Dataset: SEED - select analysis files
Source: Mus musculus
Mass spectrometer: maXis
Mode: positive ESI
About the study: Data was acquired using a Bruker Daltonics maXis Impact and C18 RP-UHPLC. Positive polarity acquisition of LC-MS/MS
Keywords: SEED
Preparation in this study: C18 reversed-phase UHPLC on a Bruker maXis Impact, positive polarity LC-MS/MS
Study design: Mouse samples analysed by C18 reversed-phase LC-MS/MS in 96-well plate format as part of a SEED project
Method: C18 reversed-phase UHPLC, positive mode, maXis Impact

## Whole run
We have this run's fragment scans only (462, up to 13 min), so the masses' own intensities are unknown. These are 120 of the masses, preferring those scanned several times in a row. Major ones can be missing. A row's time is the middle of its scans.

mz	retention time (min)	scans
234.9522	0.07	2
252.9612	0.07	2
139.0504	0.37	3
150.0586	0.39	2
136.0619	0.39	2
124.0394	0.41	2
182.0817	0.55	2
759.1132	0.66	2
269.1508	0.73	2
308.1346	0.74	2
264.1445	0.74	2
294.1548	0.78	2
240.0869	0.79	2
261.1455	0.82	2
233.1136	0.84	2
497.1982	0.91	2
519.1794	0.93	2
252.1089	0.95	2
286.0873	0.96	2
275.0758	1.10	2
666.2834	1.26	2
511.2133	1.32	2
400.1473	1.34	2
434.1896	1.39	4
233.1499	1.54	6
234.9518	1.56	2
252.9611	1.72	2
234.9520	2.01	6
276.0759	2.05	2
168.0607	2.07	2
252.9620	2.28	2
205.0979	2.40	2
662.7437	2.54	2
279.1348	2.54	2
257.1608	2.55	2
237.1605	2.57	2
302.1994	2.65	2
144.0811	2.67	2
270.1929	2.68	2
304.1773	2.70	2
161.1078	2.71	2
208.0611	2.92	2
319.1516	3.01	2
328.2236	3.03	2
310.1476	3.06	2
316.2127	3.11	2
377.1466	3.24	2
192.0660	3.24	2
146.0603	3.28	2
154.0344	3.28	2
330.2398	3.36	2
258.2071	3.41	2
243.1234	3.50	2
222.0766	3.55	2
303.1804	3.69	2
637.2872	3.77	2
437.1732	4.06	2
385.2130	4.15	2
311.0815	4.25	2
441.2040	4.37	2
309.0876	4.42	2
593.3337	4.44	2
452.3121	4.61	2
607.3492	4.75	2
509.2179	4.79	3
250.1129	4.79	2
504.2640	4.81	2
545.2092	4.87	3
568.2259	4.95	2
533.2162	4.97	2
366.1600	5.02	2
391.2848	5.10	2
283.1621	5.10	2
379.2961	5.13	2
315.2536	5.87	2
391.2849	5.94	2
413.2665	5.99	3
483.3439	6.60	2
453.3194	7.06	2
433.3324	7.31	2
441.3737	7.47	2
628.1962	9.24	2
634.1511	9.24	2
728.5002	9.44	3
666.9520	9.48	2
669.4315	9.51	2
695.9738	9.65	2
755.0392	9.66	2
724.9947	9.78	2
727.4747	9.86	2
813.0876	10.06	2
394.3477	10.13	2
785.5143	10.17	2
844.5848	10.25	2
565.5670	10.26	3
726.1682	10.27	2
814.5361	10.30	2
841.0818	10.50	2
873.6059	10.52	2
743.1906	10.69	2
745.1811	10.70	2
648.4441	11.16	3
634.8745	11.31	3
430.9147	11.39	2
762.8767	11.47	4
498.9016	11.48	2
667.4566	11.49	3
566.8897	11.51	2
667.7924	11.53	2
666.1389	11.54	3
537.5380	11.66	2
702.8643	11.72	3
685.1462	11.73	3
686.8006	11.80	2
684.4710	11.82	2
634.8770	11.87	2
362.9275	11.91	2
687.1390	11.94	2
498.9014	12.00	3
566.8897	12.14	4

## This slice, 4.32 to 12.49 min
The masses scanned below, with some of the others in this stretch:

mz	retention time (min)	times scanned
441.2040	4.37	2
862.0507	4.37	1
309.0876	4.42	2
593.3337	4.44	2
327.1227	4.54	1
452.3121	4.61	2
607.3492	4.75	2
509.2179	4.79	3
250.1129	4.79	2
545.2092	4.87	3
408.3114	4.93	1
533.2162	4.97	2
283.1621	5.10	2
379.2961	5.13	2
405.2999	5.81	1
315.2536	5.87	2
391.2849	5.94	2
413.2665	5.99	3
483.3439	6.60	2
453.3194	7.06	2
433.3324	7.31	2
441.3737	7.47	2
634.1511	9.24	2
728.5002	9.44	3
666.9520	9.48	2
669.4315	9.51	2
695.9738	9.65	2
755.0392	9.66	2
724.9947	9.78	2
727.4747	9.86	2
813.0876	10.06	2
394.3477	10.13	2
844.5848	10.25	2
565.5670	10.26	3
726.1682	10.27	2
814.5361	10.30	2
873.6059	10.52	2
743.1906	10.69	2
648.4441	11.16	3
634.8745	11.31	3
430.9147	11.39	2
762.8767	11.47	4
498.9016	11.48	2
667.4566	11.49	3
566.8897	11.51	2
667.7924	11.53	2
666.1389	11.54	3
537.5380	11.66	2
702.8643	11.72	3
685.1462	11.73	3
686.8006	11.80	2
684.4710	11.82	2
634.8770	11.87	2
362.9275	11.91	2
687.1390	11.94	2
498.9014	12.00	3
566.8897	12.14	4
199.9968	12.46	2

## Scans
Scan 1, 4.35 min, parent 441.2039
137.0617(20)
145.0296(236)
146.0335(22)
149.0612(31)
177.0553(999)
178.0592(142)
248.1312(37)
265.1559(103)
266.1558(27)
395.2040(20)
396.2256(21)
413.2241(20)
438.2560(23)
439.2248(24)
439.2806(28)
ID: [M+H]+ of C24H28N2O6, probably Diferuloyl putrescine, COc1cc(C=CC(=O)NCCCCNC(=O)C=Cc2ccc(O)c(OC)c2)ccc1O. Confidence 0.78. Class: Cinnamic acids and derivatives. This scan alone may not settle the call.
Candidates for C24H28N2O6 [M+H]+, with the chance of each: 0.78 Diferuloyl putrescine, COc1cc(C=CC(=O)NCCCCNC(=O)C=Cc2ccc(O)c(OC)c2)ccc1O; 0.22 none of these

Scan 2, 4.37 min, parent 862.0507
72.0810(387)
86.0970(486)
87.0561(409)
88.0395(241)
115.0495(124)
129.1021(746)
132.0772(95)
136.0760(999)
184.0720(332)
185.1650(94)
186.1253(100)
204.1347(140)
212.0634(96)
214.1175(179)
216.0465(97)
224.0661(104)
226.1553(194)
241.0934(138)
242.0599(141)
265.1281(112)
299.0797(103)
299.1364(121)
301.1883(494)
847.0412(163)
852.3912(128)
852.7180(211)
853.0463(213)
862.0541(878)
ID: Small ions: 136.0760 C8H10NO+, 129.1021 C6H13N2O+, 88.0395 C3H6NO2+, 86.0970 C5H12N+, 72.0810 C4H10N+. Commonly read as 136.0760 (tyrosine immonium), though other structures fit. No confident formula. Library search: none.

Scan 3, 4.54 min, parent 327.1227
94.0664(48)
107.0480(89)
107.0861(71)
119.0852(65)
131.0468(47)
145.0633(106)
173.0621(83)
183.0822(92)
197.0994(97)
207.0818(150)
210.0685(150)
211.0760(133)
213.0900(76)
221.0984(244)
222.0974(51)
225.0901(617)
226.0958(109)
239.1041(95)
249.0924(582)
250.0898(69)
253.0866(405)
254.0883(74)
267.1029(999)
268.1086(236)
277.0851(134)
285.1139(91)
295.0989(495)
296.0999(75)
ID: Small ions: 119.0852 C9H11+, 107.0861 C8H11+. No confident formula. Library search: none.

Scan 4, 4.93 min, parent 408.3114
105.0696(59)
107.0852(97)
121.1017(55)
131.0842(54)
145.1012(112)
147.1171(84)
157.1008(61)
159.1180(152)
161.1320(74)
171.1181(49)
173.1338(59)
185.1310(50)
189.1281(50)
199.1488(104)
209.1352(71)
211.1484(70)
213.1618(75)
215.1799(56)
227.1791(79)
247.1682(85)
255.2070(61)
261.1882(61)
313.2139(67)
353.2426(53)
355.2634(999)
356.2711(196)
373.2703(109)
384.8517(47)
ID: Tentatively 7alpha-hydroxy-3-oxo-5beta-cholan-24-oate, CC(CCC(=O)O)C1CCC2C3C(O)CC4CC(=O)CCC4(C)C3CCC12C or a related isomer (C24H38O4, [M+NH4]+). Confidence 0.66.

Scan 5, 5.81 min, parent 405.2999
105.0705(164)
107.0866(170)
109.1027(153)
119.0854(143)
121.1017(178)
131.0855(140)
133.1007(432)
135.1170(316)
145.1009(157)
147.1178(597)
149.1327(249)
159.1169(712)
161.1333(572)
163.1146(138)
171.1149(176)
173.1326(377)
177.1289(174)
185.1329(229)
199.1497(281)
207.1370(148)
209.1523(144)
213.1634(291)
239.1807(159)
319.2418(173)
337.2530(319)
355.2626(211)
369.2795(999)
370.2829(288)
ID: Neutral losses: 2 H2O to 369.2795. Assigned ions: 369.2795 C25H37O2+, 161.1333 C12H17+, 159.1169 C12H15+, 147.1178 C11H15+. Likely formula C25H40O4 ([M+H]+, ion C25H41O4+). Confidence 0.96. Class: Steroids and steroid derivatives.
Candidates for C25H40O4 [M+H]+, with the chance of each: 0.24 COC(=O)CCC(C)C1CCC2C3C(=O)CC4CC(O)CCC4(C)C3CCC12C; 0.08 COC(=O)CCC(C)C1CCC2C3CC(=O)C4CC(O)CCC4(C)C3CCC12C; 0.68 none of these

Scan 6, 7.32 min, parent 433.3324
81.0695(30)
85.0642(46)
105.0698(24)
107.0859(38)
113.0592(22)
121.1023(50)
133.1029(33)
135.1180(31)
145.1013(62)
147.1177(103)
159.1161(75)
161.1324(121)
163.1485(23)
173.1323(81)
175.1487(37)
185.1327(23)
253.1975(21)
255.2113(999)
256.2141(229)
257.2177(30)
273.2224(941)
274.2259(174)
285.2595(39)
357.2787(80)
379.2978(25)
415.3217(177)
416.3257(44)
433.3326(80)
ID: Neutral losses: H2O to 415.3217. Assigned ions: 415.3217 C27H43O3+, 273.2224 C19H29O+, 255.2113 C19H27+. Tentatively Barbourgenin, CC1C2C(CC3C4CCC5CC(O)CCC5(C)C4CCC32C)OC12CCC(CO)CO2 or a related isomer (C27H44O4, [M+H]+). Confidence 0.50.

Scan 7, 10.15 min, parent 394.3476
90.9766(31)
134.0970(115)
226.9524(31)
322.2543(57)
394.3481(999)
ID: Fragments: 322.2543 C23H32N+, 134.0970 C9H12N+. [M+H]+ of C28H43N; best candidate, uncertain: DODPA, CC(C)(C)CC(C)(C)c1ccc(Nc2ccc(C(C)(C)CC(C)(C)C)cc2)cc1. Confidence 0.55.
Candidates for C28H43N [M+H]+, with the chance of each: 0.55 DODPA, CC(C)(C)CC(C)(C)c1ccc(Nc2ccc(C(C)(C)CC(C)(C)C)cc2)cc1; 0.07 CCCCCC(C)(C)c1ccc(Nc2ccc(C(C)(C)CCCCC)cc2)cc1; 0.04 CCC(C)(C)C(C)(C)c1ccc(Nc2ccc(C(C)(C)C(C)(C)CC)cc2)cc1; 0.34 none of these

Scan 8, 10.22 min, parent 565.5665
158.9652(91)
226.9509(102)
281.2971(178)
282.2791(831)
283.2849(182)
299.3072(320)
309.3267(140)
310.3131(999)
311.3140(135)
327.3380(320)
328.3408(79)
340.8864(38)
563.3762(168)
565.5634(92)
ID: The ion is C36H73N2O2+. This scan alone may not settle the call.

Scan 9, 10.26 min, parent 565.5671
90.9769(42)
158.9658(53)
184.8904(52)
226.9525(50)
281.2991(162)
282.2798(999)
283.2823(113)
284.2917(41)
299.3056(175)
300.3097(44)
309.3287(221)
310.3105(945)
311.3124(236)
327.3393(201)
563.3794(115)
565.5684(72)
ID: Likely N-[2-(hexadecanoylamino)ethyl]octadecanamide, CCCCCCCCCCCCCCCCCC(=O)NCCNC(=O)CCCCCCCCCCCCCCC or a close isomer (C36H72N2O2, [M+H]+). This scan alone may not settle the call. Confidence 0.73.

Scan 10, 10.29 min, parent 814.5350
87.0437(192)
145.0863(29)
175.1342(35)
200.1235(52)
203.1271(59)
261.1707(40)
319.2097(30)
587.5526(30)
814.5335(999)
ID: Small ions: 145.0863 C7H13O3+, 87.0437 C4H7O2+. No confident formula. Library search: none.

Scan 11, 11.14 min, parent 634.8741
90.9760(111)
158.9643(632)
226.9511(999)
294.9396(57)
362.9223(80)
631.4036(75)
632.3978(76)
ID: Reads as salt cluster ion. Confidence 0.80.

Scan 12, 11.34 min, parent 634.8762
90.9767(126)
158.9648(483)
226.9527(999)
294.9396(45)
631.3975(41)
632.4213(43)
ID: Reads as salt cluster ion. Confidence 0.80.

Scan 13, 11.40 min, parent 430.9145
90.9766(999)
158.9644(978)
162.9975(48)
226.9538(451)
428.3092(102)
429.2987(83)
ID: Reads as salt cluster ion. Confidence 0.84.

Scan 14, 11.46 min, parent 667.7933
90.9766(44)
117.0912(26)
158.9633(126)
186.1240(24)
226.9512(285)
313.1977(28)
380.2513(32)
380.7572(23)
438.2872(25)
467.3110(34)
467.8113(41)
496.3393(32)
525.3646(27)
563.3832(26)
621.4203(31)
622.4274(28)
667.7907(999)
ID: Reads as inorganic or metal-containing ion. This scan alone may not settle the call. Confidence 0.78.

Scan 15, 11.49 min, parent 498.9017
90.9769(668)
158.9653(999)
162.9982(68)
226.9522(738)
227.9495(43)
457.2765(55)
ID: Reads as salt cluster ion. Confidence 0.96.

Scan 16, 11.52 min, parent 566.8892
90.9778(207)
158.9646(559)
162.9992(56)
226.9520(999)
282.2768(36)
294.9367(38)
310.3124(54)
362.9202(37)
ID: Reads as salt cluster ion. Confidence 0.80.

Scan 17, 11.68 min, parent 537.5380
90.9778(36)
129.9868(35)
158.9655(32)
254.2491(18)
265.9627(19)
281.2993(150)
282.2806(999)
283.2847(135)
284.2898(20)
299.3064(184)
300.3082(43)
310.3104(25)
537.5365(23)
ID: Ion formula probably C34H69N2O2+. This scan alone may not settle the call.

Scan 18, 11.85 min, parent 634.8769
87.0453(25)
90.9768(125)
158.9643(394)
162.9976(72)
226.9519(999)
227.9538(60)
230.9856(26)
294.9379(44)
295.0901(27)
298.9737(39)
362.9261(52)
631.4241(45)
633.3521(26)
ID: Reads as salt cluster ion. Confidence 0.80.

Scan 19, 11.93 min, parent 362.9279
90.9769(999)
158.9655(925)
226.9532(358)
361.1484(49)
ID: Reads as salt cluster ion. Confidence 0.80.

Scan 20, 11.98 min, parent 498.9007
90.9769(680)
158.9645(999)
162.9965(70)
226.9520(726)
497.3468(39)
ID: Reads as salt cluster ion. Confidence 0.96.

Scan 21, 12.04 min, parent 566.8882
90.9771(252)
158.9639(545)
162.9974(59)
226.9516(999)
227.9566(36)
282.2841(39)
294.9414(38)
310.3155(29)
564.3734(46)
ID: Reads as salt cluster ion. Confidence 0.80.

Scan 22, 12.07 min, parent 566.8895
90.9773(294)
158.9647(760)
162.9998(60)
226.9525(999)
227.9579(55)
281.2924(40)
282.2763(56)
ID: Reads as salt cluster ion. Confidence 0.80.

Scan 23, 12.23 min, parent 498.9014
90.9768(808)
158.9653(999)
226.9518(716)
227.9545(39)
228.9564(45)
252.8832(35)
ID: Reads as salt cluster ion. Confidence 0.96.

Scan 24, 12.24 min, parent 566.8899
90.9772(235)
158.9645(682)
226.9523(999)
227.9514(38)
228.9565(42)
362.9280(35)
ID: Reads as salt cluster ion. Confidence 0.80.

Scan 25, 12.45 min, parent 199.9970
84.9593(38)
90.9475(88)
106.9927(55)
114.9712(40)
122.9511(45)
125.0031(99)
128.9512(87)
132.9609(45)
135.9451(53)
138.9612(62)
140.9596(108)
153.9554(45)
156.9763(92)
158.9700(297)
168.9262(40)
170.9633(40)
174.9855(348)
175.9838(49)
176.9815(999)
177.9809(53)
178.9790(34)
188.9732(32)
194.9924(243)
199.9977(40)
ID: Reads as inorganic or metal-containing ion. Confidence 0.80.

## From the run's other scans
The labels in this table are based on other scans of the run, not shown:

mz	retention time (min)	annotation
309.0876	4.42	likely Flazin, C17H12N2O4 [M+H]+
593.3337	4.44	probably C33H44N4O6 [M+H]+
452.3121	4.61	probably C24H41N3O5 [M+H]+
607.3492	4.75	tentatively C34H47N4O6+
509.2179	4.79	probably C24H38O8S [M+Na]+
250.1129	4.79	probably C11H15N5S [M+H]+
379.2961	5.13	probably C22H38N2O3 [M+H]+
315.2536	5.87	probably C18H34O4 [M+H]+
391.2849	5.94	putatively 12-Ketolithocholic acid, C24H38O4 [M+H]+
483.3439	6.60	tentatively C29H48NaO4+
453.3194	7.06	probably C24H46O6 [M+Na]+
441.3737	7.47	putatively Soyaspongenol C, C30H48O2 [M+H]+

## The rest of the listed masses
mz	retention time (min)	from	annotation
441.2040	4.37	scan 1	likely Diferuloyl putrescine, C24H28N2O6 [M+H]+
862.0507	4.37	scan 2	no label
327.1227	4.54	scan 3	no label
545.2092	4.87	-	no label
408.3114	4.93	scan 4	tentatively 7alpha-hydroxy-3-oxo-5beta-cholan-24-oate or an isomer, C24H38O4 [M+NH4]+
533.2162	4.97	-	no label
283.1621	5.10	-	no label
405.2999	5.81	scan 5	probably C25H40O4 [M+H]+
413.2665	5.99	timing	probably [M+Na]+ of the molecule that gives 391.2849 (putatively 12-Ketolithocholic acid)
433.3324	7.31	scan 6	tentatively Barbourgenin or an isomer, C27H44O4 [M+H]+
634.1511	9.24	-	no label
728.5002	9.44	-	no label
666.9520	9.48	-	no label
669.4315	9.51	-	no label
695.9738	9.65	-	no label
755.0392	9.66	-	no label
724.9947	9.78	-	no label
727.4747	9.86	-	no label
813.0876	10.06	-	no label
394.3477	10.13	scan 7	tentatively DODPA, C28H43N [M+H]+, usually a lab contaminant
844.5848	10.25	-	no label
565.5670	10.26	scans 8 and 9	likely N-[2-(hexadecanoylamino)ethyl]octadecanamide or an isomer, C36H72N2O2 [M+H]+, usually a lab contaminant
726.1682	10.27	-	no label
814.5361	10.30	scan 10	no label
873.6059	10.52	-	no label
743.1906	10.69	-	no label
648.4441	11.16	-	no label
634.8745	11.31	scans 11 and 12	probably a salt cluster ion
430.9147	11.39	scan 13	probably a salt cluster ion
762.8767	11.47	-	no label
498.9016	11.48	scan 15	probably a salt cluster ion
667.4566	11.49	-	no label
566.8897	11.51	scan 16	probably a salt cluster ion
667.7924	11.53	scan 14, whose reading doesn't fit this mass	no label
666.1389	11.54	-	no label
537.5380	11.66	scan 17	tentatively C34H69N2O2+
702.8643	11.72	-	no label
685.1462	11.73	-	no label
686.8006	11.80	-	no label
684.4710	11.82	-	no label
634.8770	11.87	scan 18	probably a salt cluster ion
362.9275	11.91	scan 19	probably a salt cluster ion
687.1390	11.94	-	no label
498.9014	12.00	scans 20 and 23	probably a salt cluster ion
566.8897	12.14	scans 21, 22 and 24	probably a salt cluster ion
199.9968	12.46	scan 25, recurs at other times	probably an inorganic or metal-containing ion (perhaps background, or a peak's tail)

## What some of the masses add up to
- At 5.94 min, 2 masses probably come from one molecule, putatively 12-Ketolithocholic acid (C24H38O4): 391.2849 [M+H]+ and 413.2665 [M+Na]+.